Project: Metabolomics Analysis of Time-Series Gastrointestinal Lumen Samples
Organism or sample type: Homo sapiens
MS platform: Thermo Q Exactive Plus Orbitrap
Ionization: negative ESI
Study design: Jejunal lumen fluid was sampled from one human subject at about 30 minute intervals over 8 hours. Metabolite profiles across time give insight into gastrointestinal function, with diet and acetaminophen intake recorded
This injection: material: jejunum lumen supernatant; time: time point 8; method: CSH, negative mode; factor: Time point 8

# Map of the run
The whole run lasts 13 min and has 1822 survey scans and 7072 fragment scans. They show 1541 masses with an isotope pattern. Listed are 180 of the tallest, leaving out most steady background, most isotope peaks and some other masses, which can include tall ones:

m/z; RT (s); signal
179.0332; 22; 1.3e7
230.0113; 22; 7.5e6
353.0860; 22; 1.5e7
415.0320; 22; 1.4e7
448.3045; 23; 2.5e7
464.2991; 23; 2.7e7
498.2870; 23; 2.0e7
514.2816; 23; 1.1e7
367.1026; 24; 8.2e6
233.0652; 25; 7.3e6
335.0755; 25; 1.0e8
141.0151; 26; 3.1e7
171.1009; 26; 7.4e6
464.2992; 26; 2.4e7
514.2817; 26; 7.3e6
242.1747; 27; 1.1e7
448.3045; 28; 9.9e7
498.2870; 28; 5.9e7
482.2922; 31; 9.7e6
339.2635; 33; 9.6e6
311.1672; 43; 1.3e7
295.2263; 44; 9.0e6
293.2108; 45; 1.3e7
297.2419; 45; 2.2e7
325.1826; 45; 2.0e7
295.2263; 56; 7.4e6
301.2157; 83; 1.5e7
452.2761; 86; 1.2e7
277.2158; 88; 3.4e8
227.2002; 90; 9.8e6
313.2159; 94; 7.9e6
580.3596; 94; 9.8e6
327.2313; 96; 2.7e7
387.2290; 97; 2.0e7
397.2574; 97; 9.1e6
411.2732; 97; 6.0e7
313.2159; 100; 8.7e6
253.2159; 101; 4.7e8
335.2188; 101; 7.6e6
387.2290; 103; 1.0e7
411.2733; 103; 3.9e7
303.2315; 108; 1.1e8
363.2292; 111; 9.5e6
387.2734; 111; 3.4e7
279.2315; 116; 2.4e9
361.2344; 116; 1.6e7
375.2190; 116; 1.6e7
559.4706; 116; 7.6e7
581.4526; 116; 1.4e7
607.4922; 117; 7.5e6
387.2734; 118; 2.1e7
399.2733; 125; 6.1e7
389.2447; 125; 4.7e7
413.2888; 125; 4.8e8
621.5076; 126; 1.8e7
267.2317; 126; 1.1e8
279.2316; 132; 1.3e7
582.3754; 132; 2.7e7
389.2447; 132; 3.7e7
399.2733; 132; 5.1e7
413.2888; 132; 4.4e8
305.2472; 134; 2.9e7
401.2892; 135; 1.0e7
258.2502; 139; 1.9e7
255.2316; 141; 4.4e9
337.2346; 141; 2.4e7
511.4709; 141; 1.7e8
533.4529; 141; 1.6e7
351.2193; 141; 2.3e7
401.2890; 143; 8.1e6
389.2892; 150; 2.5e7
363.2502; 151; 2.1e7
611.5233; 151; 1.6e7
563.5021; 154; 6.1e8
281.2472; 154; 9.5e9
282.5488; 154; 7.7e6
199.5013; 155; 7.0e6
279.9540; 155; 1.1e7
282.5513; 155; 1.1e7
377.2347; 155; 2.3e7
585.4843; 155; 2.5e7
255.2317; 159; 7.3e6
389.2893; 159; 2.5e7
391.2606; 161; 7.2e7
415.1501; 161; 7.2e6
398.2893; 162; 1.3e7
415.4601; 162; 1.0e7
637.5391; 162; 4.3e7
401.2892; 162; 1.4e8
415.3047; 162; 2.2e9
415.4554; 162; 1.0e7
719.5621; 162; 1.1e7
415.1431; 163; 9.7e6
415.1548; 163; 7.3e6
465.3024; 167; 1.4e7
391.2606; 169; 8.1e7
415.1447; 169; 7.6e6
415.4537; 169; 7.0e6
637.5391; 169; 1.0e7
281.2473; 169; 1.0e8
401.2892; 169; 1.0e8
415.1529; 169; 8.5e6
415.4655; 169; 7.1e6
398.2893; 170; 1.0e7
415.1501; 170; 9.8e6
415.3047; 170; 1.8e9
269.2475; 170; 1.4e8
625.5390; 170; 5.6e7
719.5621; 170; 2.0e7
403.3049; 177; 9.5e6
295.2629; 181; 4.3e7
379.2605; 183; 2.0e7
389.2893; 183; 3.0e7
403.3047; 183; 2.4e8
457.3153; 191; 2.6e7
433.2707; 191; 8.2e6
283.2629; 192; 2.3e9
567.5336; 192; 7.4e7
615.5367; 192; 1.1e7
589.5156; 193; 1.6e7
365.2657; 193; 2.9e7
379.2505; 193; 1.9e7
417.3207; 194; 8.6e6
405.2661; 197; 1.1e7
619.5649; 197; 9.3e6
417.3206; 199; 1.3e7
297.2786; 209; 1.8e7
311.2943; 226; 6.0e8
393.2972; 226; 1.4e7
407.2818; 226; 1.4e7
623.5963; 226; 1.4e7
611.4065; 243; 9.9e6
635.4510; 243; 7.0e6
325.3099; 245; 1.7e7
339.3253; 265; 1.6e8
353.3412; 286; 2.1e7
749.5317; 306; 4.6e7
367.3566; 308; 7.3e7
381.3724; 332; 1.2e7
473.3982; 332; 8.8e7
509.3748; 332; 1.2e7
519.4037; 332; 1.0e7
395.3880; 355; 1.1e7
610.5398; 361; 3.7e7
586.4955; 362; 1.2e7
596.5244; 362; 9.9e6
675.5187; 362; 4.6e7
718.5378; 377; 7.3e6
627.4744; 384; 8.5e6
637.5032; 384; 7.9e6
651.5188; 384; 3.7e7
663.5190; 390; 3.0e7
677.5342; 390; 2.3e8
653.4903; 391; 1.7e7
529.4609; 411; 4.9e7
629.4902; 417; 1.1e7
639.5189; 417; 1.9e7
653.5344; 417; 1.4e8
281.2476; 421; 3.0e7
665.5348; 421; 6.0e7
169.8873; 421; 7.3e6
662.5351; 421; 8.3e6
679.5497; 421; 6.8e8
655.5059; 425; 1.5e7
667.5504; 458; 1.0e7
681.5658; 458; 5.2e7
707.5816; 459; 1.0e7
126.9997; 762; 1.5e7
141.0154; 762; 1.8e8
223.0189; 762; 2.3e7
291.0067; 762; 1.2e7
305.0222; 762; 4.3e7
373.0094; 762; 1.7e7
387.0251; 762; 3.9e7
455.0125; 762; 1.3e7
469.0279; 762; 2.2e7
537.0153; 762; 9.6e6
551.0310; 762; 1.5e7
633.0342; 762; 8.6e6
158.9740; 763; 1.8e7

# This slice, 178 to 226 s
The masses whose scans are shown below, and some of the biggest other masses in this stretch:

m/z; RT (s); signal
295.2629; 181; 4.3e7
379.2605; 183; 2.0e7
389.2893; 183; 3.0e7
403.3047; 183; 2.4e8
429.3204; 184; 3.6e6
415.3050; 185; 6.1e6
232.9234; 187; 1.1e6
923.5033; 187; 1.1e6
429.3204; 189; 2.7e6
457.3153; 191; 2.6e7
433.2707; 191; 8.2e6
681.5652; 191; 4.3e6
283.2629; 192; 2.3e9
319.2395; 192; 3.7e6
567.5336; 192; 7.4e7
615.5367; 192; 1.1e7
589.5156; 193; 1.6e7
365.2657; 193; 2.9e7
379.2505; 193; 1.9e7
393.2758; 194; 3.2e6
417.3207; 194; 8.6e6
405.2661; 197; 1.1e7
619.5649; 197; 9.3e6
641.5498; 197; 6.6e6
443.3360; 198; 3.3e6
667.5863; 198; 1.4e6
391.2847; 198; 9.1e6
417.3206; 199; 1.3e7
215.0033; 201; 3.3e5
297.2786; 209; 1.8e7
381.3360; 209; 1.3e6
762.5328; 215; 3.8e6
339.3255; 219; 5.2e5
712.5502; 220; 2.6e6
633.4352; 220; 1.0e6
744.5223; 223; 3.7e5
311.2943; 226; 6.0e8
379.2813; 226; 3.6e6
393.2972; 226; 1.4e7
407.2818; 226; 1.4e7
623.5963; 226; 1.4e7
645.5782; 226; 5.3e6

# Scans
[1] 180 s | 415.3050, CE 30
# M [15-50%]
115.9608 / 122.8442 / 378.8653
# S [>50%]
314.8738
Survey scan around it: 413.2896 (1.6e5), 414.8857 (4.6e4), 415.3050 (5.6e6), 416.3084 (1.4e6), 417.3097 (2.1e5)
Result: Tentative composition C23H43O6-. Much of the strong signal is not assigned to this ion.

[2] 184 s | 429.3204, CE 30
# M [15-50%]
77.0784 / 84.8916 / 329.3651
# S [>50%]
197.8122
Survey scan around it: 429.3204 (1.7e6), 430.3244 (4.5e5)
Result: Tentative composition C24H45O6-. Much of the strong signal is not assigned to this ion.

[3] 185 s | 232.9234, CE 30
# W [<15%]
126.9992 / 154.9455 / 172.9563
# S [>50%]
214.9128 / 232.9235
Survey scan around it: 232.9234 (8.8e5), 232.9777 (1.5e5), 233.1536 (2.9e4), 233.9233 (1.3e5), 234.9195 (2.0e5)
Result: Likely inorganic or metal-containing ion.

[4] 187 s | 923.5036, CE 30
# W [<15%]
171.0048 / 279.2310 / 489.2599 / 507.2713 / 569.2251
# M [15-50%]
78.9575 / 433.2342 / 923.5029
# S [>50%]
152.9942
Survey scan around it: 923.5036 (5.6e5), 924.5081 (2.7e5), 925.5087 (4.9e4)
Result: Lipid *OCC(O)COP(=O)(O)OCC(O)COP(=O)(O)OCC(O)CO* with * = 2 chains, 36:4 in total (C45H82O15P2, [M-H]-), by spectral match.
Assigned peaks:
  78.9575 O3P-
  152.9942 C3H6O5P-
  171.0048 C3H8O6P-
  279.2310 C18H31O2-
  923.5029 C45H81O15P2- (precursor)

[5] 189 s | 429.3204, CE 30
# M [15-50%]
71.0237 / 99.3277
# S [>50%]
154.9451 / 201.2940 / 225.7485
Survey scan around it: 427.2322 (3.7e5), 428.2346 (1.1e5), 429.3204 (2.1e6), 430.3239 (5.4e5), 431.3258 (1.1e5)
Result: Tentative composition C24H45O6-. Much of the strong signal is not assigned to this ion.

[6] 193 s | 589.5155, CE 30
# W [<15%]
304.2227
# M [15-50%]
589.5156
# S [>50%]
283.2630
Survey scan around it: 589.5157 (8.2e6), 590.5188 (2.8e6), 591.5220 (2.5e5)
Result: Composition C36H70NaO4-; not identified further. Another ion of the same compound would help confirm this.
Assigned peaks:
  283.2630 C18H35O2-
  589.5156 C36H70NaO4- (precursor)

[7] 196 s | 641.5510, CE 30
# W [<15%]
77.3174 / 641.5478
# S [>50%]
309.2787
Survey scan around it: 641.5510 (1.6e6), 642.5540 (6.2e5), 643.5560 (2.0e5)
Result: C40H74NaO4-; most likely C40H76O4 as [M+Na-2H]-. No structure assigned. Another ion of the same compound would help confirm this.
Assigned peaks:
  309.2787 C20H37O2-
  641.5478 C40H74NaO4- (precursor)

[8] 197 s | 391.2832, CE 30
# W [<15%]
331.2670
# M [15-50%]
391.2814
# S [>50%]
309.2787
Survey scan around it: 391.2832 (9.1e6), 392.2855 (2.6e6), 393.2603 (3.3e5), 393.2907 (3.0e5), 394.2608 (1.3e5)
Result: Tentative composition C24H39O4-.
Assigned peaks:
  309.2787 C20H37O2- (loss of C4H2O2)
  391.2814 C24H39O4- (precursor)

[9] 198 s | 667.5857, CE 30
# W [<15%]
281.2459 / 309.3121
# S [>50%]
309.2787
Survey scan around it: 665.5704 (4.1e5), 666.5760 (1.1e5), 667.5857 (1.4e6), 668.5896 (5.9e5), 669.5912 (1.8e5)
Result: Composition C41H79O6-; not identified further. Likely class: Glycerolipids.
Assigned peaks:
  309.2787 C20H37O2-

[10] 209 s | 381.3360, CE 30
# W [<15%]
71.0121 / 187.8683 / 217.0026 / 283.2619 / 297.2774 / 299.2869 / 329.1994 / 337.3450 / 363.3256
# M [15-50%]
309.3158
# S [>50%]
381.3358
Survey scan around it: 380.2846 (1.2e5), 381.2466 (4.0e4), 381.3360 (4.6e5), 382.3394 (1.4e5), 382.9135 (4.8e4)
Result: Composition C24H45O3-; not identified further.
Assigned peaks:
  283.2619 C18H35O2- (loss of C6H10O)
  297.2774 C19H37O2- (loss of C5H8O)
  309.3158 C21H41O- (loss of C3H4O2)
  337.3450 C23H45O- (loss of CO2)
  363.3256 C24H43O2- (loss of H2O)
  381.3358 C24H45O3- (precursor)

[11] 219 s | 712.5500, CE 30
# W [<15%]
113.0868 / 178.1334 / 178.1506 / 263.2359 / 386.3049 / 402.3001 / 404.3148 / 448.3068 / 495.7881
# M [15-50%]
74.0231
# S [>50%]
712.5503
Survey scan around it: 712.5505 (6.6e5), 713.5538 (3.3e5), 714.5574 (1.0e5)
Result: C44H74NO6-; most likely C44H75NO6 as [M-H]-. No structure assigned.
Assigned peaks:
  74.0231 C2H4NO2-
  404.3148 C25H42NO3-
  712.5503 C44H74NO6- (precursor)
Chance of each structure for C44H75NO6 [M-H]-:
  CCCCCCCCC=CCCCCCCCC(=O)OC1CCC2(C)C(CCC3C2CC(O)C2(C)C(C(C)CCC(=O)NCC(=O)O)CCC32)C1 (in silico) 0.08
  CCCCCCCCC=CCCCCCCCC(=O)OC1CC2C(CCC3CC(O)CCC32C)C2CCC(C(C)CCC(=O)NCC(=O)O)C12C (in silico) 0.04
  not listed 0.88

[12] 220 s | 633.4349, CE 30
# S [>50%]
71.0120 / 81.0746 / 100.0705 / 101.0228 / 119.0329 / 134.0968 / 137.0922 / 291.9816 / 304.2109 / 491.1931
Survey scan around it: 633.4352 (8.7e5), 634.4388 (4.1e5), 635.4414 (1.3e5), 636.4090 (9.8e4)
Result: Tentative composition C37H61O8-. A better scan would help confirm this. Much of the strong signal is not assigned to this ion.

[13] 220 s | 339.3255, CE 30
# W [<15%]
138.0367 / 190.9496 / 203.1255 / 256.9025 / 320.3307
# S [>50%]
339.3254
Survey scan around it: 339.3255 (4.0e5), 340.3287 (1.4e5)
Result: Tentative composition C22H43O2-.

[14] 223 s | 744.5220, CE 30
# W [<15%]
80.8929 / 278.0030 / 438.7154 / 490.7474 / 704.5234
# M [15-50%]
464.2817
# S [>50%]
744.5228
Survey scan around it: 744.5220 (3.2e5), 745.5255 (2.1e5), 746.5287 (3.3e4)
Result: Tentative composition C44H74NO6S-. Another ion of the same compound would help confirm this.
Assigned peaks:
  464.2817 C26H42NO4S-
  744.5228 C44H74NO6S- (precursor)

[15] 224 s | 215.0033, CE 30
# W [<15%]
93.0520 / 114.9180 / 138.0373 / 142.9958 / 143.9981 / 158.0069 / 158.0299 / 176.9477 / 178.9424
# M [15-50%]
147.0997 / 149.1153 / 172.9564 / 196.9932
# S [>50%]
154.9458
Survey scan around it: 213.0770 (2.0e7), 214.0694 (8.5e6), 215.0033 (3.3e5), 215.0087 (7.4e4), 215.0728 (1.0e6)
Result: Formula candidates: C8H8ClN2OS- 0.41; C10H9Cl2O- 0.36; C9H9ClO2P- 0.09. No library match. The spectrum may be mixed.

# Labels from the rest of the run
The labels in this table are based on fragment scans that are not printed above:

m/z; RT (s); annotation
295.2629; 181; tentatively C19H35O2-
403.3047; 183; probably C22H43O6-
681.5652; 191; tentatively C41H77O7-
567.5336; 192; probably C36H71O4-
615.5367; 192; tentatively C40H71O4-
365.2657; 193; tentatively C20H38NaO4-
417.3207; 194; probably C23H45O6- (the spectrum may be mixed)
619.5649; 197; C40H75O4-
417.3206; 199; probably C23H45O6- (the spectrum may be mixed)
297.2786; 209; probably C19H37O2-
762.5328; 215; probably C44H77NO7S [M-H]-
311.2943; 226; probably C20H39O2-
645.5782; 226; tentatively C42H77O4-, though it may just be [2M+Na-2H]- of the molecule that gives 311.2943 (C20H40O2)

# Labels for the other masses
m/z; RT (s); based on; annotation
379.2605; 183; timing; probably [M+Cl]- of the molecule that gives 403.3047 (C20H40O4)
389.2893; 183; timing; probably [M+HCOO]- of the molecule that gives 403.3047 (C20H40O4)
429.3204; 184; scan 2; tentatively C24H45O6- (the spectrum may be mixed)
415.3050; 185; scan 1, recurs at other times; tentatively C23H43O6- (the spectrum may be mixed) (perhaps background, or a peak's tail)
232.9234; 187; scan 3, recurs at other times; probably an inorganic or metal-containing ion (perhaps background, or a peak's tail)
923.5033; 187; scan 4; probably C45H82O15P2 [M-H]-
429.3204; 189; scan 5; tentatively C24H45O6- (the spectrum may be mixed)
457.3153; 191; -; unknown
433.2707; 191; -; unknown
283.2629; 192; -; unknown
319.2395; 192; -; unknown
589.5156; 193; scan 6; probably C36H70NaO4-
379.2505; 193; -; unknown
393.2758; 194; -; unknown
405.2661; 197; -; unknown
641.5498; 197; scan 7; probably C40H76O4 [M+Na-2H]-
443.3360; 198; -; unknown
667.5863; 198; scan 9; C41H79O6-
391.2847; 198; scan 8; tentatively C24H39O4-
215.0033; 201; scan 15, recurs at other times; unknown (perhaps background, or a peak's tail)
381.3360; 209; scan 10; C24H45O3-
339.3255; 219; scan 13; tentatively C22H43O2-
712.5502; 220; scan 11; probably C44H75NO6 [M-H]-
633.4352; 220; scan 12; tentatively C37H61O8- (the spectrum may be mixed)
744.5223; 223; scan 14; tentatively C44H74NO6S-
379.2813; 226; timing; probably [M-H+HCOONa]- of the molecule that gives 311.2943 (C20H40O2)
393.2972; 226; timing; probably [M-H+CH3COONa]- of the molecule that gives 311.2943 (C20H40O2)
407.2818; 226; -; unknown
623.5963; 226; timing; probably [2M-H]- of the molecule that gives 311.2943 (C20H40O2)

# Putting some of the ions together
- At 183 s, 3 masses probably come from one molecule, C20H40O4: 403.3047 [M+CH3COO]-, 389.2893 [M+HCOO]- and 379.2605 [M+Cl]-.
- At 226 s, 4 masses probably come from one molecule, C20H40O2: 311.2943 [M-H]-, 379.2813 [M-H+HCOONa]-, 393.2972 [M-H+CH3COONa]- and 623.5963 [2M-H]-.